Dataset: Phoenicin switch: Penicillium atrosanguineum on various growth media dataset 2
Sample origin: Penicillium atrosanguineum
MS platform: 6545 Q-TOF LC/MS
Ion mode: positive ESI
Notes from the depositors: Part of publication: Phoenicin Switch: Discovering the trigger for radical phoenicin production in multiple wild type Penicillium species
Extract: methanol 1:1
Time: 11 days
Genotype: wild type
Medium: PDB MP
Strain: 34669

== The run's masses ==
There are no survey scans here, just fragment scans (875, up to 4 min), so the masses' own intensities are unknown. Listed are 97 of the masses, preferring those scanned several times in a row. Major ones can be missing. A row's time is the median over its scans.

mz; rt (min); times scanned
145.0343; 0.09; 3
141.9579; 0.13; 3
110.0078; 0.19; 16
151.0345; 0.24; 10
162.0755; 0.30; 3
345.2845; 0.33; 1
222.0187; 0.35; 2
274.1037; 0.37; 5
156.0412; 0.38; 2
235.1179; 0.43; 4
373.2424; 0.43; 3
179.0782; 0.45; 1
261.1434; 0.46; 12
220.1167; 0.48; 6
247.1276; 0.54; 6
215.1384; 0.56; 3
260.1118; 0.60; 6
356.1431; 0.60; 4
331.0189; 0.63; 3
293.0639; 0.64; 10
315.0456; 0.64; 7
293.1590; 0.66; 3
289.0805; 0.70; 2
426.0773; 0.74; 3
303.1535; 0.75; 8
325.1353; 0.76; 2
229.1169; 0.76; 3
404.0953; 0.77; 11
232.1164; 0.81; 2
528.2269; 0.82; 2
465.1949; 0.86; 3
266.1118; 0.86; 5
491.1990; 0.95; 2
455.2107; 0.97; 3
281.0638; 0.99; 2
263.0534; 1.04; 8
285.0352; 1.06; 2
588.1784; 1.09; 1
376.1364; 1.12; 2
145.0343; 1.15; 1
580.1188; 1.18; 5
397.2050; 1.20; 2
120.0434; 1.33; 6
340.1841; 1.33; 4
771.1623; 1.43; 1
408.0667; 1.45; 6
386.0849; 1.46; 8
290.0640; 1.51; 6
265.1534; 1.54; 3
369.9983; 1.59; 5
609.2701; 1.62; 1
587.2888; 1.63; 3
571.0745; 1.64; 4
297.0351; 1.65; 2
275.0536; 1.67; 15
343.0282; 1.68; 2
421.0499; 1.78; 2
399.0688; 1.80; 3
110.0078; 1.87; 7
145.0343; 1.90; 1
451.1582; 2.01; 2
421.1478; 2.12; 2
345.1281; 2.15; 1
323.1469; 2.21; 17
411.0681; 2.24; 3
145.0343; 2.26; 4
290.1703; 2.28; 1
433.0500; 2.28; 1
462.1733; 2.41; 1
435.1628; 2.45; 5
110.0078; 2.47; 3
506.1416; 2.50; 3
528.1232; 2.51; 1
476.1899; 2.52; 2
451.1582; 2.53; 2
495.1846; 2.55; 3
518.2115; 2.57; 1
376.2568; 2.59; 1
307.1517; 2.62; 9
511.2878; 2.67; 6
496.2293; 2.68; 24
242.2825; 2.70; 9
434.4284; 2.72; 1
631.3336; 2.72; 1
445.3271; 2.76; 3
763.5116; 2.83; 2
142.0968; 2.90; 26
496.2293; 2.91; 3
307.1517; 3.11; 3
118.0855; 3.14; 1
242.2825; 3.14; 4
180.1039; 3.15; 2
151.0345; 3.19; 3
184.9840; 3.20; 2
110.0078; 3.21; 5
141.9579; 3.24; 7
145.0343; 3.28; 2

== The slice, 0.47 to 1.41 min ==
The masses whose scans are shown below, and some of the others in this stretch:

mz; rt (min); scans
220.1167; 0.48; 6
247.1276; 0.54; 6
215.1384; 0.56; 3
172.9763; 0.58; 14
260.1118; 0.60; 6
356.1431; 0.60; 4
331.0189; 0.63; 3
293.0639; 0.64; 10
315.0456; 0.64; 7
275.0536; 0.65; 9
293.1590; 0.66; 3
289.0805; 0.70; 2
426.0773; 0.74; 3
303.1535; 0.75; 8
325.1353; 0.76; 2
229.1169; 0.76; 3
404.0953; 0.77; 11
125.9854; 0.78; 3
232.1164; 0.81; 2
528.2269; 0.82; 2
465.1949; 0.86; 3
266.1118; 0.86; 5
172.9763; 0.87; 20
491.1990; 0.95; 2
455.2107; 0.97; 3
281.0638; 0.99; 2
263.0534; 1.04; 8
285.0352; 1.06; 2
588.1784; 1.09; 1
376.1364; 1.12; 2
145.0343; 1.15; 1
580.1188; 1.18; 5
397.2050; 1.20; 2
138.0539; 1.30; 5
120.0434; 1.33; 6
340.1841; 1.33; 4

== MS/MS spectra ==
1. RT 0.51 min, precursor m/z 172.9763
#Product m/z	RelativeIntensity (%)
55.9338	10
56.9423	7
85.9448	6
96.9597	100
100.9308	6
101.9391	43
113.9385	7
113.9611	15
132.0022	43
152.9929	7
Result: Reads as inorganic or metal-containing ion. (p = 0.80)

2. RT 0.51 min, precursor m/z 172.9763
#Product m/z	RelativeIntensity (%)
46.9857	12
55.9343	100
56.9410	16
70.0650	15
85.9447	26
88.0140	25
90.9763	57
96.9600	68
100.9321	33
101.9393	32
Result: Reads as inorganic or metal-containing ion. (p = 0.80)

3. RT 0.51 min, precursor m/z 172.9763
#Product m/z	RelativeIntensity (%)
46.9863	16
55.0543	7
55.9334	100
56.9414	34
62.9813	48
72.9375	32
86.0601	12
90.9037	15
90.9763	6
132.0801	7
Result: Reads as inorganic or metal-containing ion. (p = 0.80)

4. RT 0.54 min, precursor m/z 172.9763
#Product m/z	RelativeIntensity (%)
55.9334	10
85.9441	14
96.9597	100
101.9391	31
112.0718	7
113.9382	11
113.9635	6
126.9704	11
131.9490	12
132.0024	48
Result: Reads as inorganic or metal-containing ion. (p = 0.80)

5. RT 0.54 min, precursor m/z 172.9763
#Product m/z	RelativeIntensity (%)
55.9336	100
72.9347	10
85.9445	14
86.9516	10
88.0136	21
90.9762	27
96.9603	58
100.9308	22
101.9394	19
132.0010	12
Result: Reads as inorganic or metal-containing ion. (p = 0.80)

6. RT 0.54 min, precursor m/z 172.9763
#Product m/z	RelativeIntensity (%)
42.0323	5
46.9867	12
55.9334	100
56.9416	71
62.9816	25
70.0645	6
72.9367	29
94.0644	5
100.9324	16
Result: Reads as inorganic or metal-containing ion. (p = 0.80)

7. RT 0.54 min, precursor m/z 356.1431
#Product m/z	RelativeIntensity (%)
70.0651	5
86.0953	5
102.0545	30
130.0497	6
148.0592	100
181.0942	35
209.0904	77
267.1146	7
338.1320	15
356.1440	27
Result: Likely formula C15H21N3O7 ([M+H]+, ion C15H22N3O7+). (p = 0.90).
Fragment ions:
- 356.1440 C15H22N3O7+ (precursor)
- 338.1320 C15H20N3O6+ loss of H2O
- 209.0904 C10H13N2O3+
- 148.0592 C5H10NO4+
- 130.0497 C5H8NO3+
- 102.0545 C4H8NO2+
- 86.0953 C5H12N+
- 70.0651 C4H8N+
Ranked candidates for C15H21N3O7 [M+H]+:
- O=C(O)CCC(NC(=O)C1CCCN1C(=O)C1CCC(=O)N1)C(=O)O (in silico) 12%
- not listed 88%

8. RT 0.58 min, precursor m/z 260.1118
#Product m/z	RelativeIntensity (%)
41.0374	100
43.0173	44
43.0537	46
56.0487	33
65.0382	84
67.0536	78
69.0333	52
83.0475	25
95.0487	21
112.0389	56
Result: Best ion formula, uncertain: C11H18NO6+. (p = 0.66).
Fragment ions:
- 112.0389 C5H6NO2+
- 95.0487 C6H7O+
- 83.0475 C5H7O+
- 69.0333 C4H5O+
- 67.0536 C5H7+
- 65.0382 C5H5+
- 56.0487 C3H6N+
- 43.0537 C3H7+
- 43.0173 C2H3O+
- 41.0374 C3H5+

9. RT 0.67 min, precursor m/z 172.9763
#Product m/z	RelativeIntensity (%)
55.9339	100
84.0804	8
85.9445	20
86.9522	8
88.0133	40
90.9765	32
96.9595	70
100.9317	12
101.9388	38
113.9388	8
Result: Reads as inorganic or metal-containing ion. (p = 0.80)

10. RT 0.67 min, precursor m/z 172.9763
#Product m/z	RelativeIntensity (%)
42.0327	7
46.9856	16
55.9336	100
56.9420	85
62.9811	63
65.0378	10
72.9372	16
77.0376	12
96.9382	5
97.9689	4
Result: Reads as inorganic or metal-containing ion. (p = 0.80)

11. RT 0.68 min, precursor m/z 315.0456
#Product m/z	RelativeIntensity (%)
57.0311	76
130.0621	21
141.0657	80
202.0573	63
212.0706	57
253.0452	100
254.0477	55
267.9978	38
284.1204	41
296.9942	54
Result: The ion is C14H12NaO7+. This ion alone may not settle the call. Much of the strong signal is not assigned to this ion.

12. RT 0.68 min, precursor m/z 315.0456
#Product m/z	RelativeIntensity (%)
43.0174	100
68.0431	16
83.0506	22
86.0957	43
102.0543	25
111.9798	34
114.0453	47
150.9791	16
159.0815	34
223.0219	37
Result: Fragments with one fitting formula: 102.0543 C4H8NO2+, 86.0957 C5H12N+, 83.0506 C5H7O+, 43.0174 C2H3O+.

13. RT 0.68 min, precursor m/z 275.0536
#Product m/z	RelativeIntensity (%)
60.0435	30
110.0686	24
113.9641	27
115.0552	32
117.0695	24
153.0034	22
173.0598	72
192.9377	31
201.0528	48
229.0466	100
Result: Best ion formula, uncertain: C14H11O6+.

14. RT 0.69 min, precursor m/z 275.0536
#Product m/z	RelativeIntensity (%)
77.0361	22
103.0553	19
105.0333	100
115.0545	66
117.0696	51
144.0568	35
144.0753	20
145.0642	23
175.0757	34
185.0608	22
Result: Likely formula C14H10O6 ([M+H]+, ion C14H11O6+). A better scan would help confirm this. (p = 0.70).
Fragment ions:
- 185.0608 C12H9O2+ loss of C2H2O4
- 175.0757 C11H11O2+ loss of C3O4
- 145.0642 C10H9O+
- 115.0545 C9H7+
- 105.0333 C7H5O+
- 103.0553 C8H7+

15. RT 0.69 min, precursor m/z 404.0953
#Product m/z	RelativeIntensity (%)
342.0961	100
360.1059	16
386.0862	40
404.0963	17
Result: Reads as metal adduct ion. (p = 0.71)

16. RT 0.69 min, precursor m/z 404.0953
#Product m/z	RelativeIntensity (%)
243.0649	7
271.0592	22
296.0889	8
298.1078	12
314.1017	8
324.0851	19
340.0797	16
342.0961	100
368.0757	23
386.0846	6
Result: Reads as metal adduct ion. (p = 0.54)

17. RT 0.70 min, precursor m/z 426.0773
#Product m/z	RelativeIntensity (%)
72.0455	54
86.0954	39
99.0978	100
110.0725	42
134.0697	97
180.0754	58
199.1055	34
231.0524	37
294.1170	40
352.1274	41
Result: Fragments with one fitting formula: 86.0954 C5H12N+, 72.0455 C3H6NO+.

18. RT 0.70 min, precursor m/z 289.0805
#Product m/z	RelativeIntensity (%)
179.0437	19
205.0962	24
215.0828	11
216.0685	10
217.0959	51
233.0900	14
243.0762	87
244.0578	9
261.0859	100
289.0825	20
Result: Likely formula C14H12N2O5 ([M+H]+, ion C14H13N2O5+). (p = 0.73).
Fragment ions:
- 289.0825 C14H13N2O5+ (precursor)
- 261.0859 C13H13N2O4+ loss of CO
- 244.0578 C13H10NO4+ loss of CH3NO
- 243.0762 C13H11N2O3+ loss of CH2O2
- 233.0900 C12H13N2O3+ loss of C2O2
- 217.0959 C12H13N2O2+ loss of C2O3
- 215.0828 C12H11N2O2+ loss of C2H2O3
- 205.0962 C11H13N2O2+ loss of C3O3
- 179.0437 C8H7N2O3+

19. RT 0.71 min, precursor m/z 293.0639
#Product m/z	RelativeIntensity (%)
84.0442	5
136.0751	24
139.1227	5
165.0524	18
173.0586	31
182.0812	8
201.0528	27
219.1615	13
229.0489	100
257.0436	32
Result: Likely formula C14H12O7 ([M+H]+, ion C14H13O7+). (p = 0.87).
Fragment ions:
- 257.0436 C14H9O5+ loss of 2 H2O
- 229.0489 C13H9O4+ loss of CH2O2 + H2O
- 201.0528 C12H9O3+ loss of C2H4O4
- 173.0586 C11H9O2+
- 165.0524 C9H9O3+

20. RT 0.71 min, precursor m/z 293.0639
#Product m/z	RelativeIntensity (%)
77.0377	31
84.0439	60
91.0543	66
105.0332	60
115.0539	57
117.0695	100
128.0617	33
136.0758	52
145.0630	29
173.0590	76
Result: Likely formula C14H12O7 ([M+H]+, ion C14H13O7+). A better scan would help confirm this. (p = 0.92).
Fragment ions:
- 173.0590 C11H9O2+
- 145.0630 C10H9O+
- 117.0695 C9H9+
- 115.0539 C9H7+
- 105.0332 C7H5O+
- 91.0543 C7H7+
- 77.0377 C6H5+

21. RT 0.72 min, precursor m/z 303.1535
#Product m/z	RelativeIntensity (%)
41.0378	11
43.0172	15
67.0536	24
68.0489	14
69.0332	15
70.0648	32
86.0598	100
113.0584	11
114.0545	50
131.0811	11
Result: [M+H]+ of C13H22N2O6; best candidate, uncertain: CC(=O)NC(CCCN(O)C(=O)C=C(C)CCO)C(=O)O. A better scan would help confirm this. (p = 0.62).
Fragment ions:
- 131.0811 C5H11N2O2+
- 114.0545 C5H8NO2+
- 113.0584 C6H9O2+
- 86.0598 C4H8NO+
- 70.0648 C4H8N+
- 69.0332 C4H5O+
- 68.0489 C4H6N+
- 67.0536 C5H7+
- 43.0172 C2H3O+
- 41.0378 C3H5+
Ranked candidates for C13H22N2O6 [M+H]+:
- CC(=O)NC(CCCN(O)C(=O)C=C(C)CCO)C(=O)O 62%
- not listed 38%

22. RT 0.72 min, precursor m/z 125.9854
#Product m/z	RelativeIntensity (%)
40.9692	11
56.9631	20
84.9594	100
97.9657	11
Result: Reads as inorganic or metal-containing ion. A better scan would help confirm this. (p = 0.72)

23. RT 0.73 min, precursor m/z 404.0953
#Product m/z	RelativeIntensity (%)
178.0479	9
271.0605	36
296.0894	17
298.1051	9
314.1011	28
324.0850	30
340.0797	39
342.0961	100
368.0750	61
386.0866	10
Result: Reads as metal adduct ion. (p = 0.54)

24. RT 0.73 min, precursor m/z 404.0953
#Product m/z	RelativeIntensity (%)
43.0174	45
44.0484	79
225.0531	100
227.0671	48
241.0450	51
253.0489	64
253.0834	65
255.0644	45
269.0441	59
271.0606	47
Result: Best ion formula, uncertain: C19H18NO9+. (p = 0.55).
Fragment ions:
- 271.0606 C15H11O5+
- 269.0441 C15H9O5+
- 255.0644 C15H11O4+
- 253.0834 C16H13O3+
- 253.0489 C15H9O4+
- 227.0671 C14H11O3+
- 225.0531 C14H9O3+
- 44.0484 C2H6N+
- 43.0174 C2H3O+
Ranked candidates:
- O=C(O)COCC(=O)OCc1cc(O)c2c(c1)C(=O)c1cccc(O)c1C2=O as [M+NH4]+ 7%
- CC(=O)OOCC(=O)OCc1cc(O)c2c(c1)C(=O)c1cccc(O)c1C2=O as [M+NH4]+ 5%
- CC1=Cc2oc3cccc(O)c3c(=O)c2C(C(=O)NC(CC(=O)O)C(=O)O)C1O as [M+H]+ (in silico) 4%
- not listed 84%

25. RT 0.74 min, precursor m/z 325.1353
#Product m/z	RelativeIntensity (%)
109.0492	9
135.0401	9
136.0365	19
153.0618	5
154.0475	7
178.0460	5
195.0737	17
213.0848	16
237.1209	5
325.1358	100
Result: Elutes with scan 21, and together they fit one molecule, C13H22N2O6, as [M+H]+ there and [M+Na]+ here. [M+Na]+ of C13H22N2O6; best candidate, uncertain: CC(=O)NC(CCCN(O)C(=O)C=C(C)CCO)C(=O)O. A better scan would help confirm this. (p = 0.69).
Fragment ions:
- 325.1358 C13H22N2NaO6+ (precursor)
- 178.0460 C7H9NNaO3+
- 154.0475 C5H9NNaO3+
- 153.0618 C5H10N2NaO2+
- 136.0365 C5H7NNaO2+
- 109.0492 C3H9O4+
Ranked candidates for C13H22N2O6 [M+Na]+:
- CC(=O)NC(CCCN(O)C(=O)C=C(C)CCO)C(=O)O 69%
- not listed 31%

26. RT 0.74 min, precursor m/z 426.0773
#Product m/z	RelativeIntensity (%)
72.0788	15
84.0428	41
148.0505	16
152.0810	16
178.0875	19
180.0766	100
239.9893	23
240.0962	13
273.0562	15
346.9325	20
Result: Ranked ion formulas (unconfirmed): C16H16N3O11+ 0.14. Fragments with one fitting formula: 72.0788 C4H10N+.

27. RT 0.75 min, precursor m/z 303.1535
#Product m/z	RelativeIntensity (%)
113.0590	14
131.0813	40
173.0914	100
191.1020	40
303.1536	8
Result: Best ion formula, uncertain: C13H23N2O6+. (p = 0.77).
Fragment ions:
- 303.1536 C13H23N2O6+ (precursor)
- 191.1020 C7H15N2O4+
- 173.0914 C7H13N2O3+
- 131.0813 C5H11N2O2+
- 113.0590 C6H9O2+

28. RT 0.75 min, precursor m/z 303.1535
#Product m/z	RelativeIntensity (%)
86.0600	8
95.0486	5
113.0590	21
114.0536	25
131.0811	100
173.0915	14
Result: [M+H]+ of C13H22N2O6; best candidate, uncertain: CC(=O)NC(CCCN(O)C(=O)C=C(C)CCO)C(=O)O. (p = 0.68).
Fragment ions:
- 173.0915 C7H13N2O3+
- 131.0811 C5H11N2O2+
- 114.0536 C5H8NO2+
- 113.0590 C6H9O2+
- 95.0486 C6H7O+
- 86.0600 C4H8NO+
Ranked candidates for C13H22N2O6 [M+H]+:
- CC(=O)NC(CCCN(O)C(=O)C=C(C)CCO)C(=O)O 68%
- not listed 32%

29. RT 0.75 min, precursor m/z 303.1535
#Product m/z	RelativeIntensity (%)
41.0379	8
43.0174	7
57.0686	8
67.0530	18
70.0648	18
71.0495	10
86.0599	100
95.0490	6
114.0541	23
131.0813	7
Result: [M+H]+ of C13H22N2O6; best candidate, uncertain: CC(=O)NC(CCCN(O)C(=O)C=C(C)CCO)C(=O)O. A better scan would help confirm this. (p = 0.62).
Fragment ions:
- 131.0813 C5H11N2O2+
- 114.0541 C5H8NO2+
- 95.0490 C6H7O+
- 86.0599 C4H8NO+
- 71.0495 C4H7O+
- 70.0648 C4H8N+
- 67.0530 C5H7+
- 57.0686 C4H9+
- 43.0174 C2H3O+
- 41.0379 C3H5+
Ranked candidates for C13H22N2O6 [M+H]+:
- CC(=O)NC(CCCN(O)C(=O)C=C(C)CCO)C(=O)O 62%
- not listed 38%

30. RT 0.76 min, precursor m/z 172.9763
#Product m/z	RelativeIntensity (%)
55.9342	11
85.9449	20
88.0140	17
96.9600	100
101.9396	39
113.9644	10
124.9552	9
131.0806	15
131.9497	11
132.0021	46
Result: Reads as inorganic or metal-containing ion. (p = 0.80)

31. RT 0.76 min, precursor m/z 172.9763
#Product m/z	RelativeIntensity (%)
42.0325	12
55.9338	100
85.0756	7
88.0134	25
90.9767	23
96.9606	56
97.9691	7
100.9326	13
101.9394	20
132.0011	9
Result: Reads as inorganic or metal-containing ion. (p = 0.80)

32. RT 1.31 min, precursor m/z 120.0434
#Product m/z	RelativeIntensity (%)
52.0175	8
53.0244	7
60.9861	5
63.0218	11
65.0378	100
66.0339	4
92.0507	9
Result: The ion is C7H6NO+. (p = 1.00).
Fragment ions:
- 92.0507 C6H6N+ loss of CO
- 66.0339 C4H4N+ loss of C3H2O
- 65.0378 C5H5+ loss of C2HNO
- 63.0218 C5H3+ loss of C2H3NO
- 52.0175 C3H2N+ loss of C4H4O

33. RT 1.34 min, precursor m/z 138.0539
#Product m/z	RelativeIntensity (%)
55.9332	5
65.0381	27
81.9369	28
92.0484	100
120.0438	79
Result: The ion is C7H8NO2+. (p = 1.00).
Fragment ions:
- 120.0438 C7H6NO+ loss of H2O
- 92.0484 C6H6N+ loss of CH2O2
- 65.0381 C5H5+ loss of C2H3NO2

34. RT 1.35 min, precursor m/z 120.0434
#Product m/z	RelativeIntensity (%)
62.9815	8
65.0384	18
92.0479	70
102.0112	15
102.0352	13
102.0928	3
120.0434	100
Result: The ion is C7H6NO+. (p = 0.95).
Fragment ions:
- 120.0434 C7H6NO+ (precursor)
- 102.0352 C7H4N+ loss of H2O
- 92.0479 C6H6N+ loss of CO
- 65.0384 C5H5+ loss of C2HNO

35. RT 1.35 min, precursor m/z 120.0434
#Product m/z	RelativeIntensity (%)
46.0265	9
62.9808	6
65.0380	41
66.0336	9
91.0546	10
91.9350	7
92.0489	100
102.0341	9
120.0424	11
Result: The ion is C7H6NO+. (p = 1.00).
Fragment ions:
- 120.0424 C7H6NO+ (precursor)
- 102.0341 C7H4N+ loss of H2O
- 92.0489 C6H6N+ loss of CO
- 66.0336 C4H4N+ loss of C3H2O
- 65.0380 C5H5+ loss of C2HNO

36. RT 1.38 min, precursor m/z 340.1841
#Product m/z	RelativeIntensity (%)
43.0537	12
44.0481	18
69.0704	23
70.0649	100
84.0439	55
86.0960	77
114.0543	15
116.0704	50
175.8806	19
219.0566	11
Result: The ion is C16H26N3O5+. (p = 0.99).
Fragment ions:
- 116.0704 C5H10NO2+
- 114.0543 C5H8NO2+
- 86.0960 C5H12N+
- 84.0439 C4H6NO+
- 70.0649 C4H8N+
- 69.0704 C5H9+
- 44.0481 C2H6N+
- 43.0537 C3H7+
Ranked candidates for C16H25N3O5 [M+H]+:
- CCC(C)C(NC(=O)C1CCC(=O)N1)C(=O)N1CCCC1C(=O)O 11%
- CC(C)CC(NC(=O)C1CCC(=O)N1)C(=O)N1CCCC1C(=O)O 8%
- not listed 81%

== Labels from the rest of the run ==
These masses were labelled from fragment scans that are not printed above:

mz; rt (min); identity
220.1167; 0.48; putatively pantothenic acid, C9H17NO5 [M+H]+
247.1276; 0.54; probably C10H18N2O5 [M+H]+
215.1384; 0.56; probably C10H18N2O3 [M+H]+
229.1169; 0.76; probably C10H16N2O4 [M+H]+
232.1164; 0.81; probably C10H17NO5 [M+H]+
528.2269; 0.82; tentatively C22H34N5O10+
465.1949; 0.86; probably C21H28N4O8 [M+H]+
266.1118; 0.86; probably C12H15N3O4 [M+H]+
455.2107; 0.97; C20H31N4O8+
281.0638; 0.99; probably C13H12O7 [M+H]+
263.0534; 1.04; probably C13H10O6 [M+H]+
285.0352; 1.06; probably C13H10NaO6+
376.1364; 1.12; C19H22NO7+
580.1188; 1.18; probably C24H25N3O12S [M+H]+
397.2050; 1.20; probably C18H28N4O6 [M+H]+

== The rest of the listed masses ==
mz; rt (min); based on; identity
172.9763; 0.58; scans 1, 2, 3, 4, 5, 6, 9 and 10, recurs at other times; probably an inorganic or metal-containing ion (perhaps background, or a peak's tail)
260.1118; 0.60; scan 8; tentatively C11H18NO6+
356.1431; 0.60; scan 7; probably C15H21N3O7 [M+H]+
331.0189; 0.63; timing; probably [M+K]+ of the molecule that gives 293.0639 (C14H12O7)
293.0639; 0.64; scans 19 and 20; probably C14H12O7 [M+H]+
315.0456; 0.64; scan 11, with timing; probably [M+Na]+ of the molecule that gives 293.0639 (C14H12O7)
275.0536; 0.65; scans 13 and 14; probably C14H10O6 [M+H]+
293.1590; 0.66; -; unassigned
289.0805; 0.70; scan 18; probably C14H12N2O5 [M+H]+
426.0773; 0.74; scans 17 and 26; unassigned
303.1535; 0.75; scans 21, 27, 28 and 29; tentatively CC(=O)NC(CCCN(O)C(=O)C=C(C)CCO)C(=O)O, C13H22N2O6 [M+H]+
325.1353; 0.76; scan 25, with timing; probably [M+Na]+ of the molecule that gives 303.1535 (tentatively CC(=O)NC(CCCN(O)C(=O)C=C(C)CCO)C(=O)O)
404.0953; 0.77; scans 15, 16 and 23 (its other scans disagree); probably a metal adduct ion
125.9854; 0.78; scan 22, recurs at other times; probably an inorganic or metal-containing ion (perhaps background, or a peak's tail)
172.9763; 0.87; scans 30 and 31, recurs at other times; probably an inorganic or metal-containing ion (perhaps background, or a peak's tail)
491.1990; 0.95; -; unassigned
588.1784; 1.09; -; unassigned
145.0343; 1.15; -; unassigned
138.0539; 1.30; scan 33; C7H8NO2+
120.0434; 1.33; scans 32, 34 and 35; C7H6NO+
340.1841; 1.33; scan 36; C16H26N3O5+

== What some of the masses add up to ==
- At 0.64 min, 3 masses probably come from one molecule, C14H12O7: 293.0639 [M+H]+, 315.0456 [M+Na]+ and 331.0189 [M+K]+.
- At 0.75 min, 2 masses probably come from one molecule, tentatively CC(=O)NC(CCCN(O)C(=O)C=C(C)CCO)C(=O)O (C13H22N2O6): 303.1535 [M+H]+ and 325.1353 [M+Na]+.